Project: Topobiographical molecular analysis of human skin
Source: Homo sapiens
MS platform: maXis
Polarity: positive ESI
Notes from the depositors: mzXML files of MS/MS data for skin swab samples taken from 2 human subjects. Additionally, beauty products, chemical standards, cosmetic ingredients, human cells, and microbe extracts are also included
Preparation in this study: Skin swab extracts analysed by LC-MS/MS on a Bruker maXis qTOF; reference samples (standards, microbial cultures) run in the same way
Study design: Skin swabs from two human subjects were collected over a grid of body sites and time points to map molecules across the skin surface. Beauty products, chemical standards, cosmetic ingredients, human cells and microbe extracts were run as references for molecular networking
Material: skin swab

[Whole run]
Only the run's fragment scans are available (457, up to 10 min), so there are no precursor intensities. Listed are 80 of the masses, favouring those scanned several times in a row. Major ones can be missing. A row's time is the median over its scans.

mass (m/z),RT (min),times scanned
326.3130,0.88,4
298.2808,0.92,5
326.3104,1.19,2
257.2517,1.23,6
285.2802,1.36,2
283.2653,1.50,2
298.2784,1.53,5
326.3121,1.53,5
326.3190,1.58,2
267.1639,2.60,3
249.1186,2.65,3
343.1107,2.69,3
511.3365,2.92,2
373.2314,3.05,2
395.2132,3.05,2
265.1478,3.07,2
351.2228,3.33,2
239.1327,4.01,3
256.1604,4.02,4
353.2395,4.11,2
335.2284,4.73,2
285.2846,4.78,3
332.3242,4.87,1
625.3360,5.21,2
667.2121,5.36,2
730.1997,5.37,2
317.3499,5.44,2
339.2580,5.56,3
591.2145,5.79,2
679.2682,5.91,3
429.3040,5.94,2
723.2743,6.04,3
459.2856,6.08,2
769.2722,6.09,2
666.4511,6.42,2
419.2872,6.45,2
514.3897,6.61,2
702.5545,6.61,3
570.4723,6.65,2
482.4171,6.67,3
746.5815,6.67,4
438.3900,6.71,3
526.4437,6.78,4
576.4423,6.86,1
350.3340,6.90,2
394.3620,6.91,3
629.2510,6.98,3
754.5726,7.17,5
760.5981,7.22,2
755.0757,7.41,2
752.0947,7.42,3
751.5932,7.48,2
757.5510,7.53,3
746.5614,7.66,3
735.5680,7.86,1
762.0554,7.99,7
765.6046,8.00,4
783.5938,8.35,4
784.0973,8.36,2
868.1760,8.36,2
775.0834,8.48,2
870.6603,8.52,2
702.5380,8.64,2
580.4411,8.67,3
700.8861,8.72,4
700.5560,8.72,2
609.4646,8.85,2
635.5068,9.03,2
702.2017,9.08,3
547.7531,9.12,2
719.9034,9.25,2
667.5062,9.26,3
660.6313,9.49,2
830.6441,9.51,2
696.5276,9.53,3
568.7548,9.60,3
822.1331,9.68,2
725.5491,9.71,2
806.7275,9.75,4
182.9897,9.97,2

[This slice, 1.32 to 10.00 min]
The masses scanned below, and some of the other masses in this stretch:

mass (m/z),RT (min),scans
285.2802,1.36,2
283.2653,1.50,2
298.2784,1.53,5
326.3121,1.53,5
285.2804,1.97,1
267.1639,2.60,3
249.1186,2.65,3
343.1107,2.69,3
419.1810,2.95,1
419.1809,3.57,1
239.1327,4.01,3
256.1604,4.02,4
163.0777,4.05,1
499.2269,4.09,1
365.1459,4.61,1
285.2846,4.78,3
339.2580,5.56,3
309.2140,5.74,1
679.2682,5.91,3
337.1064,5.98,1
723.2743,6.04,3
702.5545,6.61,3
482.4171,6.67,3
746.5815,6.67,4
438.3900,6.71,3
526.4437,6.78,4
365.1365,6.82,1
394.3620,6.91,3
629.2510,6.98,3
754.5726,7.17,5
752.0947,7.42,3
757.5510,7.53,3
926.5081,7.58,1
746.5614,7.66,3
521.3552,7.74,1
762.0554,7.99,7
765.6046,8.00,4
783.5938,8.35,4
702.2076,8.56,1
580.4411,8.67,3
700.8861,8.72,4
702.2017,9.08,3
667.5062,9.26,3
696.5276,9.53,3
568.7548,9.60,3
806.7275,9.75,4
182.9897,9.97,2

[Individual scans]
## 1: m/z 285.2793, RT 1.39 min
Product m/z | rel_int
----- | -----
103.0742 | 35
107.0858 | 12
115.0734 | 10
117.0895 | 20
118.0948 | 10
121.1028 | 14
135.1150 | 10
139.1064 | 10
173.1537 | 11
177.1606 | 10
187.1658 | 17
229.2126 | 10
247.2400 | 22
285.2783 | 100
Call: [M+H]+ of C18H36O2; a weak lead is Methyl heptadecanoate, CCCCCCCCCCCCCCCCC(=O)OC or something close to it. Confidence 0.64. Likely class: Fatty Acyls.
Annotated peaks: 103.0742 C5H11O2+; 107.0858 C8H11+; 115.0734 C6H11O2+; 117.0895 C6H13O2+; 135.1150 C10H15+; 173.1537 C10H21O2+; 229.2126 C14H29O2+; 285.2783 precursor

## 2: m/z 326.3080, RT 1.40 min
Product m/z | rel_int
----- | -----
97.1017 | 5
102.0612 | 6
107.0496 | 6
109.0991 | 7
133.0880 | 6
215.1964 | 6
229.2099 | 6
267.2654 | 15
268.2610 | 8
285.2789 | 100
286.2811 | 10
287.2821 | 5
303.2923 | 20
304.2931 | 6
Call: Best ion formula, uncertain: C20H40NO2+. Confidence 0.69.
Annotated peaks: 97.1017 C7H13+; 107.0496 C7H7O+; 109.0991 C8H13+; 267.2654 C18H35O+; 268.2610 C17H34NO+; 285.2789 C18H37O2+

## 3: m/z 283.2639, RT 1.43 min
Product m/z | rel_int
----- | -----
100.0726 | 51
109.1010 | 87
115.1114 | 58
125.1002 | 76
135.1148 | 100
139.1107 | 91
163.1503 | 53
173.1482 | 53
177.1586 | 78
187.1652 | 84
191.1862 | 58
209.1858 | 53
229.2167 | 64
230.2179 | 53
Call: Best ion formula, uncertain: C18H35O2+. Much of the strong signal is not assigned to this ion.

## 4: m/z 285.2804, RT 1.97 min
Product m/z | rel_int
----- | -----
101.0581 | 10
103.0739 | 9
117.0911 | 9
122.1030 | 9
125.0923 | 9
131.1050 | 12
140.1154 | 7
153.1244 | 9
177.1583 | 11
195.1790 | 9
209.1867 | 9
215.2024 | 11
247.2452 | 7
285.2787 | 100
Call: Best ion formula, uncertain: C18H37O2+.

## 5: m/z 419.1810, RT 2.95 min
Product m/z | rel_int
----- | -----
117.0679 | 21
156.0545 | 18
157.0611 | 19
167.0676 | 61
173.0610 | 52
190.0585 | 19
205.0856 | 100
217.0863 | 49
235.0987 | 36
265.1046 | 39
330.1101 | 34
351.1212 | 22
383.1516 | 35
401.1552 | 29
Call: Likely metal adduct ion. Confidence 0.55.

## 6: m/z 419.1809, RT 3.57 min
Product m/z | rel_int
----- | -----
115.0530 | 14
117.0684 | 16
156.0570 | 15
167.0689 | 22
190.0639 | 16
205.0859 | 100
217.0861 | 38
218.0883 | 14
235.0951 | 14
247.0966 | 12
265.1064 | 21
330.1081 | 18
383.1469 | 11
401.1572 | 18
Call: Likely metal adduct ion. Confidence 0.55.

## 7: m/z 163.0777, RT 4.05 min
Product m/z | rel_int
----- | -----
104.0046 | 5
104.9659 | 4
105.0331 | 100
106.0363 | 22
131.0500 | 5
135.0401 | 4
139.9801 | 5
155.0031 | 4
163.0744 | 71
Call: C10H11O2+; most likely C10H10O2 as [M+H]+. No structure assigned. Confidence 0.75.
Ranked candidates for C10H10O2 [M+H]+: Allyl benzoate, C=CCOC(=O)c1ccccc1: 0.14; Benzoylacetone, CC(=O)CC(=O)c1ccccc1: 0.11; 1-(7-methoxycyclohepta-1,3,4,6-tetraen-1-yl)ethanone, COC1=CC=C=CC=C1C(C)=O: 0.08; 1-hexa-1,3,5-triynoxybutan-2-ol, C#CC#CC#COCC(O)CC: 0.07; cyclopropyl benzoate, O=C(OC1CC1)c1ccccc1: 0.05; not listed: 0.55
Annotated peaks: 105.0331 C7H5O+; 131.0500 C9H7O+; 163.0744 precursor

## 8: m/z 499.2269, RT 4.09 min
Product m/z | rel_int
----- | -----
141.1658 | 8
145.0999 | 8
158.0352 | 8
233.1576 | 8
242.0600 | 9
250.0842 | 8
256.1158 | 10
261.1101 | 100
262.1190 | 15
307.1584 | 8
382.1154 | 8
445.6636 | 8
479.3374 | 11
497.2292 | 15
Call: Best ion formula, uncertain: C26H36NaO8+. A better scan would help confirm this. Confidence 0.68.

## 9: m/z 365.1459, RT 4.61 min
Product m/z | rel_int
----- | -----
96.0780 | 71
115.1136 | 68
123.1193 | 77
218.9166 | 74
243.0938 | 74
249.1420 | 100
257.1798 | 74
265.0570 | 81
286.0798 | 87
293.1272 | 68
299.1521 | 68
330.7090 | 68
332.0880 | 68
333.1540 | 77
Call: Best ion formula, uncertain: C19H22N2NaO4+. Another ion of the same compound would help confirm this.

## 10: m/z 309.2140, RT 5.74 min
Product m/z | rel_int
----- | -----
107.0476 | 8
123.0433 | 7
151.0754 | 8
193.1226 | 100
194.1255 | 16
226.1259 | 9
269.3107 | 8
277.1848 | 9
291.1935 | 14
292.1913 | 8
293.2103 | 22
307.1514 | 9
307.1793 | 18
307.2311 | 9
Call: Best ion formula, uncertain: C17H29N2O3+. A better scan would help confirm this. Confidence 0.71.
Annotated peaks: 107.0476 C7H7O+; 123.0433 C7H7O2+; 151.0754 C9H11O2+; 193.1226 C12H17O2+; 292.1913 C17H26NO3+

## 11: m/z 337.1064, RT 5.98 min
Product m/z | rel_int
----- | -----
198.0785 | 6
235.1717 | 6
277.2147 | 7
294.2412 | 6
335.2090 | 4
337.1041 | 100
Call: Best ion formula, uncertain: C18H18NaO5+. Another ion of the same compound would help confirm this.

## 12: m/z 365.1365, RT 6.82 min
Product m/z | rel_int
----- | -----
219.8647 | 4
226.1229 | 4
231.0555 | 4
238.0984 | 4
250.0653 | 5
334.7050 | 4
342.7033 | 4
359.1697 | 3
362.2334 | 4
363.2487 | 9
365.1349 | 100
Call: Best ion formula, uncertain: C20H22NaO5+. Another ion of the same compound would help confirm this.

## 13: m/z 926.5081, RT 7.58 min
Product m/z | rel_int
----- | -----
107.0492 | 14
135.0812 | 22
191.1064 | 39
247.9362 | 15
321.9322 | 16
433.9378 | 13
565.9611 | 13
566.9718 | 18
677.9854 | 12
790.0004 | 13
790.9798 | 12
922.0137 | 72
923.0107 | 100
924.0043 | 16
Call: Best ion formula, uncertain: C47H76NO17+. A better scan would help confirm this. Much of the strong signal is not assigned to this ion.

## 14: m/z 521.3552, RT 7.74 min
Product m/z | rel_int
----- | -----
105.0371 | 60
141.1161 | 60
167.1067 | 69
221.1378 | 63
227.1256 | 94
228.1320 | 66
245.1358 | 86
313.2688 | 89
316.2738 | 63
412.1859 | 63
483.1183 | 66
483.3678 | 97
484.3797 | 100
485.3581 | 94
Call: Best ion formula, uncertain: C32H50NaO4+. Another ion of the same compound would help confirm this.

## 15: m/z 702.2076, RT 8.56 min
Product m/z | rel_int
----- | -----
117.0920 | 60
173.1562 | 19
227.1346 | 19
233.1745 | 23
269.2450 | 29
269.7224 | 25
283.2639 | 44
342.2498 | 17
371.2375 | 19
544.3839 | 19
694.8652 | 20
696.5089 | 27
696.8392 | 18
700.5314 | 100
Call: Likely siloxane background ion. A better scan would help confirm this. Confidence 0.89.

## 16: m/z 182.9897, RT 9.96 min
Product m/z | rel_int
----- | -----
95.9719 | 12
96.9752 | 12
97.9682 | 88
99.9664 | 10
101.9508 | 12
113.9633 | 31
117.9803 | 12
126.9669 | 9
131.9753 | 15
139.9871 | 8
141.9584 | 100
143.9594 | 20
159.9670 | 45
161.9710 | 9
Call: Likely inorganic or metal-containing ion. Confidence 0.80.

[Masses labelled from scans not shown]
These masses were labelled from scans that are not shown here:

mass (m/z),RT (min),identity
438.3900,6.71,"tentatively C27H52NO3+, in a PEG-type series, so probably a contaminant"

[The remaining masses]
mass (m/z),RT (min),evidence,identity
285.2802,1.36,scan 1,"tentatively Methyl heptadecanoate or an isomer, C18H36O2 [M+H]+, often an added standard"
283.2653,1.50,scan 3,tentatively C18H35O2+ (the spectrum may be mixed)
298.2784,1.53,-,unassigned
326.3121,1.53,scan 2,tentatively C20H40NO2+
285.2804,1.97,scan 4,tentatively C18H37O2+
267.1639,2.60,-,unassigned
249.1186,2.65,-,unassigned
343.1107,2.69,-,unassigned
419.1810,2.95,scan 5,probably a metal adduct ion
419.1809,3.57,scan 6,probably a metal adduct ion
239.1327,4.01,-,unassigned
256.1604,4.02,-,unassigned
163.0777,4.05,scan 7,probably C10H10O2 [M+H]+
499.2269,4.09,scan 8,tentatively C26H36NaO8+
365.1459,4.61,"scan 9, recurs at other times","tentatively C19H22N2NaO4+ (perhaps background, or a peak's tail)"
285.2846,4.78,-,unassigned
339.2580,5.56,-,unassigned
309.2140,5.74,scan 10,tentatively C17H29N2O3+
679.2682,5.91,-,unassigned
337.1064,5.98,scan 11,tentatively C18H18NaO5+
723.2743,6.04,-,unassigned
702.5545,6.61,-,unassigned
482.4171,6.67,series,"probably an ethoxylated polymer, in a series 44.026 Da apart in neutral mass"
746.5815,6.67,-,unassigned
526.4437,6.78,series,"probably an ethoxylated polymer, in a series 44.026 Da apart in neutral mass"
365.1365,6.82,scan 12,tentatively C20H22NaO5+
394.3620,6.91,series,"probably an ethoxylated polymer, in a series 44.026 Da apart in neutral mass"
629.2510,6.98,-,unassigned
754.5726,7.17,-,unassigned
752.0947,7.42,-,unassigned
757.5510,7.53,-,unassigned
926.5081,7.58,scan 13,tentatively C47H76NO17+ (the spectrum may be mixed)
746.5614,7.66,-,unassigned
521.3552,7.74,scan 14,tentatively C32H50NaO4+
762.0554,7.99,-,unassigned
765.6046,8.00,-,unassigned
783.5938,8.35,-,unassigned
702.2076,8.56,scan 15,probably a siloxane background ion
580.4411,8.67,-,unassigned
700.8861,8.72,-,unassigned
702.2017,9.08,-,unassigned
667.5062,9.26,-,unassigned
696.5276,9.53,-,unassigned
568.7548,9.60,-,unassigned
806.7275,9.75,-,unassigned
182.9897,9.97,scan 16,probably an inorganic or metal-containing ion